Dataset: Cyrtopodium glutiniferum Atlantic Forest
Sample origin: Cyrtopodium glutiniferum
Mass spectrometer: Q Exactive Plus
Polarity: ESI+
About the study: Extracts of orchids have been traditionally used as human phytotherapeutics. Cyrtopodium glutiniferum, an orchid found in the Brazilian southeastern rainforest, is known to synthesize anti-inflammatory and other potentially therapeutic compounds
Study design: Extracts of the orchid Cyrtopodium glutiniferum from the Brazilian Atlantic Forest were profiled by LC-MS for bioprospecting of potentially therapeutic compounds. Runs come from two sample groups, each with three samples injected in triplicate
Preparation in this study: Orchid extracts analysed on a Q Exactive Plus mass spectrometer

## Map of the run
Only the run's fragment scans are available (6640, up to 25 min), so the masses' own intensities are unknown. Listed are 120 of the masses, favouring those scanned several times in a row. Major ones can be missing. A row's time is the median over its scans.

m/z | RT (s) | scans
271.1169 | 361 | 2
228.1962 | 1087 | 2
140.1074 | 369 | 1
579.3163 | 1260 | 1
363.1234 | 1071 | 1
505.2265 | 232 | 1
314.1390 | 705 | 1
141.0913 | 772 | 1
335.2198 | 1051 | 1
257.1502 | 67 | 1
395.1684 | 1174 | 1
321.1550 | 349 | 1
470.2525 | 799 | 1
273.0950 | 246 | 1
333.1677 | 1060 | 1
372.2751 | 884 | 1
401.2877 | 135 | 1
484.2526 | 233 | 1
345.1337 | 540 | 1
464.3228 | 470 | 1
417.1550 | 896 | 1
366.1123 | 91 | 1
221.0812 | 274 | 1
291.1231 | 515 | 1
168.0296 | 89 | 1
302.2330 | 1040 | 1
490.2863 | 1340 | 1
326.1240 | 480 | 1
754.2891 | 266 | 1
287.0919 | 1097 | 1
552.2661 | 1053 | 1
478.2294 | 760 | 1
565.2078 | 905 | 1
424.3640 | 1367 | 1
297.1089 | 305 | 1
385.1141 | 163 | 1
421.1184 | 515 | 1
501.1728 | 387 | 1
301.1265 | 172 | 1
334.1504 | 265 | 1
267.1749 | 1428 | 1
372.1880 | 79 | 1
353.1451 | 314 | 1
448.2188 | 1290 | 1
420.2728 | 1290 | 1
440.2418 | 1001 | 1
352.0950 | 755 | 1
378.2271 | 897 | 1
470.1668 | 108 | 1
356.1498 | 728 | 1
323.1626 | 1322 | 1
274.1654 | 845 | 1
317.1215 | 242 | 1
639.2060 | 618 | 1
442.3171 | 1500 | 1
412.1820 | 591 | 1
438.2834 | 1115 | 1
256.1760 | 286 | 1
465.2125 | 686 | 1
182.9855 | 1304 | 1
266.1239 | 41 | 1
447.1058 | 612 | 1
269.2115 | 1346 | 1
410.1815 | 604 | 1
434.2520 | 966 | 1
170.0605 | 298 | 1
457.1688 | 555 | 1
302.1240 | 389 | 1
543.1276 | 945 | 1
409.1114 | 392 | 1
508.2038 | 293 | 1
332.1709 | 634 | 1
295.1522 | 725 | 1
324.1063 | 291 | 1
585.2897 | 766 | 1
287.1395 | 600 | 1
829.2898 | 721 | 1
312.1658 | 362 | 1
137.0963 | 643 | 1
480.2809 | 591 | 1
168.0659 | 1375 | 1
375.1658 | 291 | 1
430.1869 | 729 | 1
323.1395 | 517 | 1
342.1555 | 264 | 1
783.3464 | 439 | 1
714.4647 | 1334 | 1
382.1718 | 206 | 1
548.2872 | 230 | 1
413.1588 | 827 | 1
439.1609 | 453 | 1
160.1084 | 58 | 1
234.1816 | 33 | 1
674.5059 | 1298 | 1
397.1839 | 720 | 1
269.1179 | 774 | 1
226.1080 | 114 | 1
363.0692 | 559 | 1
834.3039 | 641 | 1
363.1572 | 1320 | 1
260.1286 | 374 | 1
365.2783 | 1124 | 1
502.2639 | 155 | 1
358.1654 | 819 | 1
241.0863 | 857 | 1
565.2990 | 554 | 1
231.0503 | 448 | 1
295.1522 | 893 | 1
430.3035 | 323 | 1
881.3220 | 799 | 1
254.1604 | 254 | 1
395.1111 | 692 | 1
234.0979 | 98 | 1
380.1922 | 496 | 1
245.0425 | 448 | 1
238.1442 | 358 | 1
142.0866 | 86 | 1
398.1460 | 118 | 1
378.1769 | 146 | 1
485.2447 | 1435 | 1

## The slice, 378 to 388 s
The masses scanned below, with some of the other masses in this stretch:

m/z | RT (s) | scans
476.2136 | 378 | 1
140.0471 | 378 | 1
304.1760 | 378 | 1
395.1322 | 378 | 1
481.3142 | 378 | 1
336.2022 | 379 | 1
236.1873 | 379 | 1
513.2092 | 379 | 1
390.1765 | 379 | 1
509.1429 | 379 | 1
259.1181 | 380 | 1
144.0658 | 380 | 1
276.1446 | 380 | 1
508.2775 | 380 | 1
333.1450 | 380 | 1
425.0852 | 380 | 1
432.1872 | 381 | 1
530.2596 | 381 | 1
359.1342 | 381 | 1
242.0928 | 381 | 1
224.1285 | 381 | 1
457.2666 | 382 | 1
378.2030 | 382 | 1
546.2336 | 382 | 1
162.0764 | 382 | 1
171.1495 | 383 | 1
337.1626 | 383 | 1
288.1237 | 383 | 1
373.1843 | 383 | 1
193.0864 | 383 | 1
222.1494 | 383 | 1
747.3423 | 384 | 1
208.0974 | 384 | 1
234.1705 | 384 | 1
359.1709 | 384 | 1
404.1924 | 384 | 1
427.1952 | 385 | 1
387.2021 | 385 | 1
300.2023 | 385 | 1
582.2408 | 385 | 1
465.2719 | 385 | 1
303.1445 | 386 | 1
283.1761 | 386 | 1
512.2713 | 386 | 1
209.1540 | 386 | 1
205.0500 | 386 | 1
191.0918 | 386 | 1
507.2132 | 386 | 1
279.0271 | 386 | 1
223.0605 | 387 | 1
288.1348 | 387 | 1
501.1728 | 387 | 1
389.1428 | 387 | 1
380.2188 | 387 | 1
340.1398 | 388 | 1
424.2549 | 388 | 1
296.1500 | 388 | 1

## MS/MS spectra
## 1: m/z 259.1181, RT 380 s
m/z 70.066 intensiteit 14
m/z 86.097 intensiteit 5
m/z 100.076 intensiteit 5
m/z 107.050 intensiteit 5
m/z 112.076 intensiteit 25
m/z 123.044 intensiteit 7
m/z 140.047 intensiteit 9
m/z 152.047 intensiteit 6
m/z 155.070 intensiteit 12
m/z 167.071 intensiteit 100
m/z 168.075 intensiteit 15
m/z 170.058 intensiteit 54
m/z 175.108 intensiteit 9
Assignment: By mass alone: 123.044 C7H7O2+, 112.076 C6H10NO+.

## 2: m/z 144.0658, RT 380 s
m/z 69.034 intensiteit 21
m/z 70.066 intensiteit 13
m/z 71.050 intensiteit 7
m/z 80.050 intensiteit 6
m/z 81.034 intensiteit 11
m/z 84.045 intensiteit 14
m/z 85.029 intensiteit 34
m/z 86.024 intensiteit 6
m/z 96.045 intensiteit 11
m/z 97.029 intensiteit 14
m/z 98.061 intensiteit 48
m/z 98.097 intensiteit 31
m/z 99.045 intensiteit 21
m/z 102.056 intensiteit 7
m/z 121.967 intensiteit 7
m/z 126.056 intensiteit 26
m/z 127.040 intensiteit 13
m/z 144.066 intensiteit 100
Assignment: Ion formula C6H10NO3+; adduct and structure open. (p = 0.99).
Peak assignments: 69.034 = C4H5O+ (C2H5NO2 lost); 70.066 = C4H8N+ (C2H2O3 lost); 71.050 = C4H7O+ (C2H3NO2 lost); 80.050 = C5H6N+ (CH2O2 + H2O lost); 81.034 = C5H5O+ (CH5NO2 lost); 84.045 = C4H6NO+ (C2H4O2 lost); 85.029 = C4H5O2+ (C2H5NO lost); 86.024 = C3H4NO2+ (C3H6O lost); 96.045 = C5H6NO+ (CH4O2 lost); 97.029 = C5H5O2+ (CH5NO lost); 98.061 = C5H8NO+ (CH2O2 lost); 99.045 = C5H7O2+ (CH3NO lost); 102.056 = C4H8NO2+ (C2H2O lost); 126.056 = C6H8NO2+ (H2O lost); 127.040 = C6H7O3+ (NH3 lost); 144.066 = precursor

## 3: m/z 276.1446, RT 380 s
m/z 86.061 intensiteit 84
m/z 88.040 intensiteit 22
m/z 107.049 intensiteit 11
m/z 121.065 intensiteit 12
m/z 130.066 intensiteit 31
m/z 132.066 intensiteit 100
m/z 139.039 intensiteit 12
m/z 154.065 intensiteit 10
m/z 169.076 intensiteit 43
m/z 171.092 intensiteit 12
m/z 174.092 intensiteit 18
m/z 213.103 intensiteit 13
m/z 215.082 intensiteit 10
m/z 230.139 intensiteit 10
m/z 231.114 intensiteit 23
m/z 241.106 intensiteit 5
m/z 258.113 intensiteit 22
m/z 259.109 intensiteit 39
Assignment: Likely formula C12H21NO6 ([M+H]+, ion C12H22NO6+). (p = 0.82). Class: Carboxylic acids and derivatives.
Peak assignments: 86.061 = C4H8NO+ (C8H14O5 lost); 88.040 = C3H6NO2+ (C9H16O4 lost); 107.049 = C7H7O+; 121.065 = C8H9O+; 130.066 = C9H8N+; 132.066 = C5H10NO3+ (C7H12O3 lost); 139.039 = C7H7O3+; 174.092 = C11H12NO+; 230.139 = C11H20NO4+ (CH2O2 lost)

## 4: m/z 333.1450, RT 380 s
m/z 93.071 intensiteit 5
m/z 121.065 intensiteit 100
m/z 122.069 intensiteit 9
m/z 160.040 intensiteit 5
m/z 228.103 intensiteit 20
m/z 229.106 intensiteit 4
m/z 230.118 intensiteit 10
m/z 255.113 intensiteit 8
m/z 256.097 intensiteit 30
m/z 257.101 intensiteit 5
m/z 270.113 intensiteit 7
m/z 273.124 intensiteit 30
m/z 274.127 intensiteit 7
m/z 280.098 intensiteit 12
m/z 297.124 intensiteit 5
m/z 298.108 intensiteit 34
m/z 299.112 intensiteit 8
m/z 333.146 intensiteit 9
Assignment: Ion formula probably C17H21N2O5+. (p = 0.79).
Peak assignments: 93.071 = C7H9+; 121.065 = C8H9O+; 160.040 = C9H6NO2+ (C8H15NO3 lost); 228.103 = C14H14NO2+ (C3H7NO3 lost); 230.118 = C14H16NO2+ (C3H5NO3 lost); 255.113 = C15H15N2O2+ (C2H6O3 lost); 256.097 = C15H14NO3+ (C2H7NO2 lost); 270.113 = C16H16NO3+ (CH5NO2 lost); 273.124 = C15H17N2O3+ (C2H4O2 lost); 280.098 = C17H14NO3+ (2 H2O + NH3 lost); 297.124 = C17H17N2O3+ (2 H2O lost); 333.146 = precursor

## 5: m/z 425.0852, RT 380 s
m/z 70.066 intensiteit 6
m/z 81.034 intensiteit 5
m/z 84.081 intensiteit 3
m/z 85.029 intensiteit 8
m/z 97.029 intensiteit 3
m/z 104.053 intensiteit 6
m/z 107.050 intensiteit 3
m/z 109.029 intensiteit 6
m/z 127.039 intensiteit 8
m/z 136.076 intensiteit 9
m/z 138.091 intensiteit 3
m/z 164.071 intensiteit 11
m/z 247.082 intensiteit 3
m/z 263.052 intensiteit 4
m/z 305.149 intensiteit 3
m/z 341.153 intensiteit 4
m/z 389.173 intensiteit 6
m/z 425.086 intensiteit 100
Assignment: By mass alone: 109.029 C6H5O2+, 107.050 C7H7O+, 97.029 C5H5O2+, 85.029 C4H5O2+, 84.081 C5H10N+, 81.034 C5H5O+, 70.066 C4H8N+. Possible markers: 84.081 (lysine or pipecolate immonium), 70.066 (proline immonium).

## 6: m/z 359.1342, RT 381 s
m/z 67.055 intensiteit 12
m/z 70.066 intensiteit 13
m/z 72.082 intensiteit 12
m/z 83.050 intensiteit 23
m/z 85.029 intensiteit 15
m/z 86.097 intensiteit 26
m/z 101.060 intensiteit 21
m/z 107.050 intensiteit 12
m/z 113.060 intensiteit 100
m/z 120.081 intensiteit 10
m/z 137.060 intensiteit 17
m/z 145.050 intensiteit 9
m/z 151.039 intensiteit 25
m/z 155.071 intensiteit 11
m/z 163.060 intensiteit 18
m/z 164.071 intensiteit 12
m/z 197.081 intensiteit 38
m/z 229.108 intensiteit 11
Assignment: Neutral losses: C6H10O5 to 197.081. By mass alone: 155.071 C8H11O3+, 151.039 C8H7O3+, 120.081 C8H10N+, 113.060 C6H9O2+, 107.050 C7H7O+, 101.060 C5H9O2+, 86.097 C5H12N+, 85.029 C4H5O2+, 83.050 C5H7O+, 67.055 C5H7+. Possible markers: 86.097 (leucine or isoleucine immonium).

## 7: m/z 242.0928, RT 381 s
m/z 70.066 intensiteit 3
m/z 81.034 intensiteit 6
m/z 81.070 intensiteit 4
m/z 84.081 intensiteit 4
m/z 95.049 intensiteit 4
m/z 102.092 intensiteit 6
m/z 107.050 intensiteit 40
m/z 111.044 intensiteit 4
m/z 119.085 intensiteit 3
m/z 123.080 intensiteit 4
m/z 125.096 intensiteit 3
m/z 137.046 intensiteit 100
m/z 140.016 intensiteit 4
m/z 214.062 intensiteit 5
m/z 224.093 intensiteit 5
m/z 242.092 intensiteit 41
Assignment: By mass alone: 107.050 C7H7O+, 102.092 C5H12NO+, 81.034 C5H5O+.

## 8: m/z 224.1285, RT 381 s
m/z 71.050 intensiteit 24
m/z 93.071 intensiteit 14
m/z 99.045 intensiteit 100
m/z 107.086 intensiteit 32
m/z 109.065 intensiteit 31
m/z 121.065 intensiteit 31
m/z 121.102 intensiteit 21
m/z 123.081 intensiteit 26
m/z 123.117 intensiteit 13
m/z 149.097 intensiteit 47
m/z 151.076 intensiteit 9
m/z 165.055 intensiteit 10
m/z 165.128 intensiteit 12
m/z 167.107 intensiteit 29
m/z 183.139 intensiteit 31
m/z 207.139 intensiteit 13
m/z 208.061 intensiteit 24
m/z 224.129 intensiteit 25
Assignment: Ion formula C12H18NO3+; adduct and structure open. (p = 0.98).
Peak assignments: 71.050 = C4H7O+ (C8H11NO2 lost); 93.071 = C7H9+ (C5H9NO3 lost); 99.045 = C5H7O2+ (C7H11NO lost); 107.086 = C8H11+ (C4H7NO3 lost); 109.065 = C7H9O+ (C5H9NO2 lost); 121.065 = C8H9O+ (C4H9NO2 lost); 121.102 = C9H13+ (C3H5NO3 lost); 123.081 = C8H11O+ (C4H7NO2 lost); 123.117 = C9H15+ (C3H3NO3 lost); 149.097 = C10H13O+ (C2H5NO2 lost); 151.076 = C9H11O2+ (C3H7NO lost); 165.055 = C9H9O3+ (C3H9N lost); 165.128 = C11H17O+ (CHNO2 lost); 167.107 = C10H15O2+ (C2H3NO lost); 224.129 = precursor

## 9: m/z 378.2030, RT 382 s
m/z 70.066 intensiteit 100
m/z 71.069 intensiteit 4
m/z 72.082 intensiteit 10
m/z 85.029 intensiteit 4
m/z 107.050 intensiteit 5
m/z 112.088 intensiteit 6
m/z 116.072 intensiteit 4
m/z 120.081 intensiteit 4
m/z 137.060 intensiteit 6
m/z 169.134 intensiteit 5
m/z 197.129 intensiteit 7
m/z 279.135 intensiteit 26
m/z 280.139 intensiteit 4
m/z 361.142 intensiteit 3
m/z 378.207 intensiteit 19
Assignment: [M+H]+ of C19H27N3O5; a weak lead is Val-Pro-Tyr, CC(C)C(N)C(=O)N1CCCC1C(=O)NC(Cc1ccc(O)cc1)C(=O)O or something close to it. (p = 0.52).
Ranked candidates for C19H27N3O5 [M+H]+: 0.38 Val-Pro-Tyr, CC(C)C(N)C(=O)N1CCCC1C(=O)NC(Cc1ccc(O)cc1)C(=O)O; 0.62 other
Peak assignments: 70.066 = C4H8N+; 72.082 = C4H10N+; 107.050 = C7H7O+; 112.088 = C5H10N3+; 116.072 = C5H10NO2+; 120.081 = C8H10N+; 137.060 = C8H9O2+; 169.134 = C9H17N2O+; 197.129 = C10H17N2O2+ (C9H11NO3 lost); 279.135 = C14H19N2O4+ (C5H9NO lost); 378.207 = precursor

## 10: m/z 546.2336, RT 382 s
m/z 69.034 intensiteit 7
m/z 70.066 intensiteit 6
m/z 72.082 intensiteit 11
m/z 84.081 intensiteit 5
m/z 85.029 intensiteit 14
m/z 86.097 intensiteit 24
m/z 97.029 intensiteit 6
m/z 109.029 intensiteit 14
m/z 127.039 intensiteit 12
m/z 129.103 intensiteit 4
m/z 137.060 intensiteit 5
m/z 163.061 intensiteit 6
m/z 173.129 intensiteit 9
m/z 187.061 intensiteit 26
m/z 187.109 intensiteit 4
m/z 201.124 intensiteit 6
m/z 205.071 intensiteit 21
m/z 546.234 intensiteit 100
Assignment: Likely formula C24H37N5O7 ([M+K]+, ion C24H37KN5O7+). Another ion of the same compound would help confirm this. (p = 0.80).
Peak assignments: 69.034 = C4H5O+; 70.066 = C4H8N+; 72.082 = C4H10N+; 84.081 = C5H10N+; 85.029 = C4H5O2+; 86.097 = C5H12N+; 97.029 = C5H5O2+; 109.029 = C6H5O2+; 129.103 = C6H13N2O+; 137.060 = C8H9O2+; 163.061 = C6H11O5+; 173.129 = C8H17N2O2+; 187.109 = C8H15N2O3+; 201.124 = C9H17N2O3+; 546.234 = precursor

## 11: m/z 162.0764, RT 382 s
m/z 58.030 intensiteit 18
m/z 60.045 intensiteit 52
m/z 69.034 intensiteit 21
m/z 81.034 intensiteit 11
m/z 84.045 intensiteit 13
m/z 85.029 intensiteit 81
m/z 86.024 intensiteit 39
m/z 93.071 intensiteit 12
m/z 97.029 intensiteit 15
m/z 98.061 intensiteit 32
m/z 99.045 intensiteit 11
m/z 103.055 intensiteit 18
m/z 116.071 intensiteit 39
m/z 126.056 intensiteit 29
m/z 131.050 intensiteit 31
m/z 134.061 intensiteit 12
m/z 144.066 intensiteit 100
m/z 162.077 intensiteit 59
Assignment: Ion formula C6H12NO4+; adduct and structure open. (p = 1.00).
Ranked candidates: 0.11 2-amino-3,4,5,6-tetrahydroxyhexanal, NC(C=O)C(O)C(O)C(O)CO as [M+H-H2O]+; 0.05 Glucosamine, NC1C(O)OC(CO)C(O)C1O as [M+H-H2O]+; 0.03 3-amino-2,3-dideoxy-scyllo-inosose, NC1CC(=O)C(O)C(O)C1O as [M+H]+; 0.81 other
Peak assignments: 58.030 = C2H4NO+ (C4H8O3 lost); 60.045 = C2H6NO+ (C4H6O3 lost); 69.034 = C4H5O+ (C2H7NO3 lost); 81.034 = C5H5O+; 84.045 = C4H6NO+ (C2H6O3 lost); 85.029 = C4H5O2+ (C2H7NO2 lost); 86.024 = C3H4NO2+ (C3H8O2 lost); 97.029 = C5H5O2+; 98.061 = C5H8NO+ (CH2O2 + H2O lost); 99.045 = C5H7O2+ (CH5NO2 lost); 116.071 = C5H10NO2+ (CH2O2 lost); 126.056 = C6H8NO2+ (2 H2O lost); 144.066 = C6H10NO3+ (H2O lost); 162.077 = precursor

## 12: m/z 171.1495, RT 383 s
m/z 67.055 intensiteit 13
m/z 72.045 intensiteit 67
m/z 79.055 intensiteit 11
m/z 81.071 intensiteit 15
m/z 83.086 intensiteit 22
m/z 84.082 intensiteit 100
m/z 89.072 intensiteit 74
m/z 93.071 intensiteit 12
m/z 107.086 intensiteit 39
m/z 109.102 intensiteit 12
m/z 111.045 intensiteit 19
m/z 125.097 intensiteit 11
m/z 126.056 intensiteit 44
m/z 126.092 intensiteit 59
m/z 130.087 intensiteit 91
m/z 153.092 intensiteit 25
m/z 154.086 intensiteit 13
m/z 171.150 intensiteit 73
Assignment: Likely formula C9H18N2O ([M+H]+, ion C9H19N2O+). (p = 0.94).
Peak assignments: 67.055 = C5H7+ (C4H12N2O lost); 72.045 = C3H6NO+ (C6H13N lost); 79.055 = C6H7+; 81.071 = C6H9+ (C3H10N2O lost); 83.086 = C6H11+ (C3H8N2O lost); 84.082 = C5H10N+ (C4H9NO lost); 89.072 = C3H9N2O+ (C6H10 lost); 93.071 = C7H9+; 107.086 = C8H11+; 109.102 = C8H13+ (CH6N2O lost); 125.097 = C8H13O+ (CH6N2 lost); 126.092 = C7H12NO+ (C2H7N lost); 171.150 = precursor

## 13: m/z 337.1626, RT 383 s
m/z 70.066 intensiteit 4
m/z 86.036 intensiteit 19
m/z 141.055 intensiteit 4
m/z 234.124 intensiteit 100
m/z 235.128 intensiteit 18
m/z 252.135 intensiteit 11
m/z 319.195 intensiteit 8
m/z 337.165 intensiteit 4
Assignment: No confident match or formula.

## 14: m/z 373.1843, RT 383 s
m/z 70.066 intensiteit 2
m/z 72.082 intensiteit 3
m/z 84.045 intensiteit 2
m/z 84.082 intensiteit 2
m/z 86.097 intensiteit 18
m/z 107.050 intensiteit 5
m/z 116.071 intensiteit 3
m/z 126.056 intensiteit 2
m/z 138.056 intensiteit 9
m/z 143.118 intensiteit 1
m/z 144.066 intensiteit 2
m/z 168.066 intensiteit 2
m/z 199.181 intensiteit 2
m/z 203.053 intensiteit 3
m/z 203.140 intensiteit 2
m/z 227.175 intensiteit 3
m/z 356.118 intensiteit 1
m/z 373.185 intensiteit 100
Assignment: By mass alone: 168.066 C8H10NO3+, 144.066 C6H10NO3+, 138.056 C7H8NO2+, 126.056 C6H8NO2+, 116.071 C5H10NO2+, 107.050 C7H7O+, 86.097 C5H12N+, 84.045 C4H6NO+. Possible markers: 86.097 (leucine or isoleucine immonium).

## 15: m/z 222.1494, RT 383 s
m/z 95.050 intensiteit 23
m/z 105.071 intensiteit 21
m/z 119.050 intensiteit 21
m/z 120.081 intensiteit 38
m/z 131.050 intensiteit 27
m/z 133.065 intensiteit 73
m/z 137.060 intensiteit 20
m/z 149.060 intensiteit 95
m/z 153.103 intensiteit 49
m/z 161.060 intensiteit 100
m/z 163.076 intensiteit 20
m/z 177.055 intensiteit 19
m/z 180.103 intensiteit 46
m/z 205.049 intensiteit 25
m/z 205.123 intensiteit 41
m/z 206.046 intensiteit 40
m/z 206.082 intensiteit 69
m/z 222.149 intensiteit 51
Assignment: Ion formula probably C13H20NO2+. (p = 0.79).
Peak assignments: 95.050 = C6H7O+ (C7H13NO lost); 105.071 = C8H9+ (C5H11NO2 lost); 119.050 = C8H7O+ (C5H13NO lost); 120.081 = C8H10N+ (C5H10O2 lost); 133.065 = C9H9O+ (C4H11NO lost); 137.060 = C8H9O2+ (C5H11N lost); 149.060 = C9H9O2+ (C4H11N lost); 163.076 = C10H11O2+ (C3H9N lost); 180.103 = C10H14NO2+ (C3H6 lost); 205.123 = C13H17O2+ (NH3 lost); 222.149 = precursor

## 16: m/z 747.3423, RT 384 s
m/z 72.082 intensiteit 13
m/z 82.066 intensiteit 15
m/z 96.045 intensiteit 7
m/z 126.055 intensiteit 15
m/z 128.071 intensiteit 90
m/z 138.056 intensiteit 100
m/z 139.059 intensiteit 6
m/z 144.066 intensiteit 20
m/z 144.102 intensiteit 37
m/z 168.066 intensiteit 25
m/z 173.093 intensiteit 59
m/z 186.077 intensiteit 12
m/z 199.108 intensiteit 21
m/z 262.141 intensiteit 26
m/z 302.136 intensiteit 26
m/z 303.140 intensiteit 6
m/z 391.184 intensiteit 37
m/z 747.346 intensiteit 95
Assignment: Likely formula C31H50N6O15 ([M+H]+, ion C31H51N6O15+). (p = 0.75).
Peak assignments: 72.082 = C4H10N+; 82.066 = C5H8N+; 96.045 = C5H6NO+; 126.055 = C6H8NO2+; 128.071 = C6H10NO2+; 138.056 = C7H8NO2+; 144.066 = C6H10NO3+; 144.102 = C7H14NO2+; 168.066 = C8H10NO3+; 173.093 = C7H13N2O3+; 186.077 = C8H12NO4+; 199.108 = C9H15N2O3+; 262.141 = C10H20N3O5+; 302.136 = C12H20N3O6+; 747.346 = precursor

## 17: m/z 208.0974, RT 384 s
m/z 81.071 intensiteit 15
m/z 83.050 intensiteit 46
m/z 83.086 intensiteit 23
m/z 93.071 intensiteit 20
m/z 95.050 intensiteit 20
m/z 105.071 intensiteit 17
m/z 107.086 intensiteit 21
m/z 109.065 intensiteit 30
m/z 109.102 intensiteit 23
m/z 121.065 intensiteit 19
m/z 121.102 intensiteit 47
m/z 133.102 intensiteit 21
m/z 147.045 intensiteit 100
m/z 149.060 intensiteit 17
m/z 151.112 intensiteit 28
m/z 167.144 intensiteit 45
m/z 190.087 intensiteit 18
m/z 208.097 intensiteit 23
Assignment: Likely formula C11H13NO3 ([M+H]+, ion C11H14NO3+). (p = 0.71).
Ranked candidates for C11H13NO3 [M+H]+: 0.26 NCCOC(=O)C=Cc1ccc(O)cc1; 0.74 other
Peak assignments: 81.071 = C6H9+ (C5H5NO3 lost); 83.050 = C5H7O+ (C6H7NO2 lost); 83.086 = C6H11+ (C5H3NO3 lost); 93.071 = C7H9+ (C4H5NO3 lost); 95.050 = C6H7O+ (C5H7NO2 lost); 105.071 = C8H9+ (C3H5NO3 lost); 107.086 = C8H11+ (C3H3NO3 lost); 109.065 = C7H9O+ (C4H5NO2 lost); 109.102 = C8H13+ (C3HNO3 lost); 121.065 = C8H9O+ (C3H5NO2 lost); 121.102 = C9H13+ (C2HNO3 lost); 133.102 = C10H13+ (CHNO3 lost); 147.045 = C9H7O2+ (C2H7NO lost); 149.060 = C9H9O2+ (C2H5NO lost); 190.087 = C11H12NO2+ (H2O lost); 208.097 = precursor

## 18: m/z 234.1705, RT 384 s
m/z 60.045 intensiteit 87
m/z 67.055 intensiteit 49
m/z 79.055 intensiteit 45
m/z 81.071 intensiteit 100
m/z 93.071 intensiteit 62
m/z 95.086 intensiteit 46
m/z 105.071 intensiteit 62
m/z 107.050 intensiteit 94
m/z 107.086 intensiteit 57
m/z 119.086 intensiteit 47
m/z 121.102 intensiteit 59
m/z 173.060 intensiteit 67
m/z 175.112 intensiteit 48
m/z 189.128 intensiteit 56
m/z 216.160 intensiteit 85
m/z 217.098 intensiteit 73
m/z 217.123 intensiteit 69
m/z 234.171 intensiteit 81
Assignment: Ion formula probably C11H24NO4+. (p = 0.77).
Peak assignments: 60.045 = C2H6NO+ (C9H18O3 lost); 67.055 = C5H7+; 79.055 = C6H7+; 81.071 = C6H9+; 93.071 = C7H9+; 95.086 = C7H11+; 105.071 = C8H9+; 107.050 = C7H7O+; 107.086 = C8H11+; 119.086 = C9H11+; 121.102 = C9H13+; 216.160 = C11H22NO3+ (H2O lost); 234.171 = precursor

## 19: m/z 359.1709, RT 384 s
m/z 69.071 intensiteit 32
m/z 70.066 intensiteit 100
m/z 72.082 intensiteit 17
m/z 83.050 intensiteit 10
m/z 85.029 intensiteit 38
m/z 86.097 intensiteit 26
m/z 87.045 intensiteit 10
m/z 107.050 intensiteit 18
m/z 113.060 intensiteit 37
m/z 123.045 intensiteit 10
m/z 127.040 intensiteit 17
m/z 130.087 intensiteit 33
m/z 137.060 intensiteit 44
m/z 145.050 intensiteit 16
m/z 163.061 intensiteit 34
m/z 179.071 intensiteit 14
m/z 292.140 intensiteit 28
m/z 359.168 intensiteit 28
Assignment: By mass alone: 163.061 C6H11O5+, 145.050 C6H9O4+, 130.087 C6H12NO2+, 127.040 C6H7O3+, 123.045 C7H7O2+, 113.060 C6H9O2+, 107.050 C7H7O+, 87.045 C4H7O2+, 86.097 C5H12N+, 85.029 C4H5O2+, 83.050 C5H7O+, 72.082 C4H10N+. Possible markers: 163.061 (hexose oxonium), 86.097 (leucine or isoleucine immonium).

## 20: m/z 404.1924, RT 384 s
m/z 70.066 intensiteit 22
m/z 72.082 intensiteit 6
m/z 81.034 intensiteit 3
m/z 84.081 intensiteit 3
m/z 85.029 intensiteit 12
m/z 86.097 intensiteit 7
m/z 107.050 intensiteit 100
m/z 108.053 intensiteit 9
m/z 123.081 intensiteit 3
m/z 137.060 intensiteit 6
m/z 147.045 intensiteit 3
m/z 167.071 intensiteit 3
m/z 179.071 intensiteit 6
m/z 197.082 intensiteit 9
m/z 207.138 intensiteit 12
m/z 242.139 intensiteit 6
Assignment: Ion formula probably C18H30NO9+. (p = 0.64).
Peak assignments: 85.029 = C4H5O2+; 107.050 = C7H7O+; 137.060 = C8H9O2+; 179.071 = C10H11O3+; 197.082 = C10H13O4+; 207.138 = C13H19O2+ (C5H11NO7 lost); 242.139 = C12H20NO4+ (C6H10O5 lost)

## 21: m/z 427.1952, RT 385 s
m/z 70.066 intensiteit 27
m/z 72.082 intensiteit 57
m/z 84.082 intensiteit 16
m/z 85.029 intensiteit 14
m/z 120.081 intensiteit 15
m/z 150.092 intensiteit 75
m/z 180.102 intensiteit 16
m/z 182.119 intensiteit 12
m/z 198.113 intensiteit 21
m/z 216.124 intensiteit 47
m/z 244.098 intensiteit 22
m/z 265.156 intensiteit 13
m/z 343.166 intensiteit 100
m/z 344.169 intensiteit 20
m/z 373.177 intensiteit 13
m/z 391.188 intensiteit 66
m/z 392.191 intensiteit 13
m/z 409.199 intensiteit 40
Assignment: By mass alone: 150.092 C9H12NO+, 120.081 C8H10N+, 85.029 C4H5O2+, 84.082 C5H10N+. Possible markers: 120.081 (phenylalanine immonium), 84.082 (lysine or pipecolate immonium).

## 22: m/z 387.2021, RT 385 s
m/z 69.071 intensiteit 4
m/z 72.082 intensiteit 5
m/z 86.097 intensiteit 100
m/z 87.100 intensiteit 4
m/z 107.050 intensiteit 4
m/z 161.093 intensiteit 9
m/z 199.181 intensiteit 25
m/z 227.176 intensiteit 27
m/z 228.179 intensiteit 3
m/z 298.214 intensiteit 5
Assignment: By mass alone: 161.093 C6H13N2O3+, 86.097 C5H12N+, 72.082 C4H10N+. Possible markers: 86.097 (leucine or isoleucine immonium).

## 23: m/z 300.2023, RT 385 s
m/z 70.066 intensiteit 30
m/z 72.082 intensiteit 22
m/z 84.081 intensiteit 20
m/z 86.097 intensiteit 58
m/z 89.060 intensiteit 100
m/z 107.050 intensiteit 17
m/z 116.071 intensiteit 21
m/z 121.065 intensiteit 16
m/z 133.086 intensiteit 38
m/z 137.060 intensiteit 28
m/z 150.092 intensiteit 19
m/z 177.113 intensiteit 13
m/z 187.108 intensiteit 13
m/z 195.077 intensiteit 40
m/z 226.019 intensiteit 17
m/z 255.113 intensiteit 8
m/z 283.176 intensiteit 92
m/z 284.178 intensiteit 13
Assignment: Ion formula probably C12H30NO7+. (p = 0.87).
Peak assignments: 89.060 = C4H9O2+; 107.050 = C7H7O+; 121.065 = C8H9O+; 133.086 = C6H13O3+; 137.060 = C8H9O2+; 150.092 = C9H12NO+; 283.176 = C12H27O7+ (NH3 lost)

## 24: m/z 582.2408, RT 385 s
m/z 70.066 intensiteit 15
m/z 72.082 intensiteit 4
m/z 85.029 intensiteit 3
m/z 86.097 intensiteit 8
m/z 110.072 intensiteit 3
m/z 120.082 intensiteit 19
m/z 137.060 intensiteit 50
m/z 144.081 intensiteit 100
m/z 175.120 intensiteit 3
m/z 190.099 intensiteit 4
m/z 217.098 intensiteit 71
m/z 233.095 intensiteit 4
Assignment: By mass alone: 144.081 C10H10N+, 120.082 C8H10N+, 86.097 C5H12N+. Possible markers: 120.082 (phenylalanine immonium).

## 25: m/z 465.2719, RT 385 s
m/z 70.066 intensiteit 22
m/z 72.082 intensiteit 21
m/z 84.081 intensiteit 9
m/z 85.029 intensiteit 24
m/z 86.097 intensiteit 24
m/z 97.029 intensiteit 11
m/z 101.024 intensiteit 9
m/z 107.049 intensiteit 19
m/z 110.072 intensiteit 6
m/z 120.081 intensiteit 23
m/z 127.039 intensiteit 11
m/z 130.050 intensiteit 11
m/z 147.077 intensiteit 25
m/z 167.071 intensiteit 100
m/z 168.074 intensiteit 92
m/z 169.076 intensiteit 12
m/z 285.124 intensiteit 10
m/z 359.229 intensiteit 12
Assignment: By mass alone: 147.077 C5H11N2O3+, 130.050 C5H8NO3+, 127.039 C6H7O3+, 120.081 C8H10N+, 110.072 C5H8N3+, 107.049 C7H7O+, 101.024 C4H5O3+, 97.029 C5H5O2+, 86.097 C5H12N+, 85.029 C4H5O2+, 84.081 C5H10N+, 72.082 C4H10N+. Possible markers: 120.081 (phenylalanine immonium), 86.097 (leucine or isoleucine immonium).

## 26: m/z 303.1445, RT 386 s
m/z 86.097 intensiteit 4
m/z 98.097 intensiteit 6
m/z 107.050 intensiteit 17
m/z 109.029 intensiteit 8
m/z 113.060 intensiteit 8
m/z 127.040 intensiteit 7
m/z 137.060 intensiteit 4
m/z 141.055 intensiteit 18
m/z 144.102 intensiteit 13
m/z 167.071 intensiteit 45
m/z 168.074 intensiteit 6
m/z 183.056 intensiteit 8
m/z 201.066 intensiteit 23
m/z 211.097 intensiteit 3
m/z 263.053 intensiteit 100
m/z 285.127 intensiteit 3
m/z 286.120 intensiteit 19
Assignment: Neutral losses: NH3 to 286.120. By mass alone: 144.102 C7H14NO2+, 141.055 C7H9O3+, 127.040 C6H7O3+, 113.060 C6H9O2+, 109.029 C6H5O2+, 107.050 C7H7O+, 98.097 C6H12N+.

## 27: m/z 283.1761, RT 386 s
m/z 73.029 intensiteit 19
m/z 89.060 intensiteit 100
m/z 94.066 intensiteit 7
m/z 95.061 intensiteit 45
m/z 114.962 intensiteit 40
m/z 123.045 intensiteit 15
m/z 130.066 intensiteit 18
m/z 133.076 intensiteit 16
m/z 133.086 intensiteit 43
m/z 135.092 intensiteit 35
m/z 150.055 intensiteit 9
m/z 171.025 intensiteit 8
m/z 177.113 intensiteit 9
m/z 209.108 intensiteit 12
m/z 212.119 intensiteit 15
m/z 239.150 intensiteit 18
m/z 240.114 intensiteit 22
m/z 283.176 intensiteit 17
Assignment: [M+H]+ of C12H26O7; a weak lead is Hexaethylene glycol, OCCOCCOCCOCCOCCOCCO or something close to it.

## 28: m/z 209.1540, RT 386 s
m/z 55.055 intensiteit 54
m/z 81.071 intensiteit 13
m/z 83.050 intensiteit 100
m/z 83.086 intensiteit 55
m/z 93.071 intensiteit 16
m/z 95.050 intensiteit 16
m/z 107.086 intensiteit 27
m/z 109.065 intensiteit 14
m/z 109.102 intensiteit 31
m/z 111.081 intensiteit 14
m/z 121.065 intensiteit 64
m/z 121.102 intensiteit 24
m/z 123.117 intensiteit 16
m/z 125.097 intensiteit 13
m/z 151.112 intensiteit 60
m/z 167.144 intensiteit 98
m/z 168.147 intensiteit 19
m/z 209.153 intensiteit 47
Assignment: Ion formula C13H21O2+; adduct and structure open. (p = 1.00).
Peak assignments: 55.055 = C4H7+ (C9H14O2 lost); 81.071 = C6H9+ (C7H12O2 lost); 83.050 = C5H7O+ (C8H14O lost); 83.086 = C6H11+ (C7H10O2 lost); 93.071 = C7H9+ (C6H12O2 lost); 95.050 = C6H7O+ (C7H14O lost); 107.086 = C8H11+ (C5H10O2 lost); 109.065 = C7H9O+ (C6H12O lost); 109.102 = C8H13+ (C5H8O2 lost); 111.081 = C7H11O+ (C6H10O lost); 121.065 = C8H9O+ (C5H12O lost); 121.102 = C9H13+ (C4H8O2 lost); 123.117 = C9H15+ (C4H6O2 lost); 125.097 = C8H13O+ (C5H8O lost); 151.112 = C10H15O+ (C3H6O lost); 167.144 = C11H19O+ (C2H2O lost); 209.153 = precursor

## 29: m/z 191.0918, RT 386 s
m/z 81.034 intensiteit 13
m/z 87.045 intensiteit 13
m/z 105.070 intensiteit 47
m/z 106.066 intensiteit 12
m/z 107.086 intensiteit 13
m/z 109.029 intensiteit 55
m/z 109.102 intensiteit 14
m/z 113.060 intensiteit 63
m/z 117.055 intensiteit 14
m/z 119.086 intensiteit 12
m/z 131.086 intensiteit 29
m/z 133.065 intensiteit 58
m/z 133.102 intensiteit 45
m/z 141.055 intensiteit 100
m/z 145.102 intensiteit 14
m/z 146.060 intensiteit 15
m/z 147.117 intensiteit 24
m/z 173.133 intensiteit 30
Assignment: Likely formula C8H14O5 ([M+H]+, ion C8H15O5+).

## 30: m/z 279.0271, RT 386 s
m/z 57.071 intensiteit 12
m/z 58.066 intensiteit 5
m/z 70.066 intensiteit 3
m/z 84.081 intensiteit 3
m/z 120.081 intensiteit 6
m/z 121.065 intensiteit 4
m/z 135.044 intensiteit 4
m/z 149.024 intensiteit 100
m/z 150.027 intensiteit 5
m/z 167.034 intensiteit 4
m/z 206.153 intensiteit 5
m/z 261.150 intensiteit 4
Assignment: Likely formula C11H12O6 ([M+K]+, ion C11H12KO6+). (p = 0.86). Class: Benzene and substituted derivatives.
Ranked candidates for C11H12O6 [M+K]+: 0.14 2-(1,3-dihydroxypropan-2-yloxycarbonyl)benzoic acid, O=C(O)c1ccccc1C(=O)OC(CO)CO; 0.05 2-(2,3-dihydroxypropoxycarbonyl)benzoic acid, O=C(O)c1ccccc1C(=O)OCC(O)CO; 0.04 4-(2,3-dihydroxypropoxycarbonyl)benzoic acid, O=C(O)c1ccc(C(=O)OCC(O)CO)cc1; 0.77 other
Peak assignments: 57.071 = C4H9+; 149.024 = C8H5O3+ (C3H7KO3 lost)

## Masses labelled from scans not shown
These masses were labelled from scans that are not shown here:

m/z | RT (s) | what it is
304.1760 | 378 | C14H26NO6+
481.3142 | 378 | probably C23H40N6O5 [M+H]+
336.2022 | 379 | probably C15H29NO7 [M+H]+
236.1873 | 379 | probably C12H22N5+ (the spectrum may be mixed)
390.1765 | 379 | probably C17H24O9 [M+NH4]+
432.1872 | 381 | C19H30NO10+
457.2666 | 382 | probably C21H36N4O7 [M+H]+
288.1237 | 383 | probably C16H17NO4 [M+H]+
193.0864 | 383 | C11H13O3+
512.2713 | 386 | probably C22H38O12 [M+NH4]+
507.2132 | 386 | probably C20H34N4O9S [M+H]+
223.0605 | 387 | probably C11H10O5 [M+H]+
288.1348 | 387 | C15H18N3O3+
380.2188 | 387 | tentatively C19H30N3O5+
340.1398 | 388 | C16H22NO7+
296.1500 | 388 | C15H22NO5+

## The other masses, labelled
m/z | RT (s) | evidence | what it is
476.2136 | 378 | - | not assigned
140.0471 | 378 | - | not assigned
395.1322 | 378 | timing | probably [M+Na]+ of the molecule that gives 390.1765 (C17H24O9)
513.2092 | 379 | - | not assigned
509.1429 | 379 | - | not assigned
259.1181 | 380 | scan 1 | not assigned
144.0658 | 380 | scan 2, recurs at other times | C6H10NO3+ (perhaps background, or a peak's tail)
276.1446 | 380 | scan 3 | probably C12H21NO6 [M+H]+
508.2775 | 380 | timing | probably [M+H]+ of the molecule that gives 546.2336 (C24H37N5O7)
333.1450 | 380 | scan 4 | tentatively C17H21N2O5+
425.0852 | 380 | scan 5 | not assigned
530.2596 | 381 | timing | probably [M+Na]+ of the molecule that gives 546.2336 (C24H37N5O7)
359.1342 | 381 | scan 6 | not assigned
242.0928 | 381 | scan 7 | not assigned
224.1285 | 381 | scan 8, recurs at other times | C12H18NO3+ (perhaps background, or a peak's tail)
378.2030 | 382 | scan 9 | tentatively Val-Pro-Tyr or an isomer, C19H27N3O5 [M+H]+
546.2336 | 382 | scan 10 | probably C24H37N5O7 [M+K]+
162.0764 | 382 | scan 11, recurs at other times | C6H12NO4+ (perhaps background, or a peak's tail)
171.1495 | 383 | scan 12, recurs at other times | probably C9H18N2O [M+H]+ (perhaps background, or a peak's tail)
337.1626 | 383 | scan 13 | not assigned
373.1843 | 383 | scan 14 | not assigned
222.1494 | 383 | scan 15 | tentatively C13H20NO2+
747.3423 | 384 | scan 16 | probably C31H50N6O15 [M+H]+
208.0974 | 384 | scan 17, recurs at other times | probably C11H13NO3 [M+H]+ (perhaps background, or a peak's tail)
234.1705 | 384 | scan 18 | tentatively C11H24NO4+
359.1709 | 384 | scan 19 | not assigned
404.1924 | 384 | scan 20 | tentatively C18H30NO9+
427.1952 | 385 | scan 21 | not assigned
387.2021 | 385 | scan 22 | not assigned
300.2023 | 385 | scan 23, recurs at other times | tentatively C12H30NO7+ (perhaps background, or a peak's tail)
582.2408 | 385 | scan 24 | not assigned
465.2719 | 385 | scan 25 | not assigned
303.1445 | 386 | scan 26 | not assigned
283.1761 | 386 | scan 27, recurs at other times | tentatively Hexaethylene glycol or an isomer, C12H26O7 [M+H]+, usually a lab contaminant (perhaps background, or a peak's tail)
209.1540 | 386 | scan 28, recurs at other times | C13H21O2+ (perhaps background, or a peak's tail)
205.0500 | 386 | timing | probably [M+H-H2O]+ of the molecule that gives 223.0605 (C11H10O5)
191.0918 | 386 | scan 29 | probably C8H14O5 [M+H]+
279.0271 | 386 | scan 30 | probably C11H12O6 [M+K]+
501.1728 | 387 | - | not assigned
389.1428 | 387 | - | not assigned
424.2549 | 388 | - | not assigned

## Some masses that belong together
- At 379 s, 2 masses probably come from one molecule, C17H24O9: 390.1765 [M+NH4]+ and 395.1322 [M+Na]+.
- At 382 s, 3 masses probably come from one molecule, C24H37N5O7: 546.2336 [M+K]+, 508.2775 [M+H]+ and 530.2596 [M+Na]+.
- At 387 s, 2 masses probably come from one molecule, C11H10O5: 223.0605 [M+H]+ and 205.0500 [M+H-H2O]+.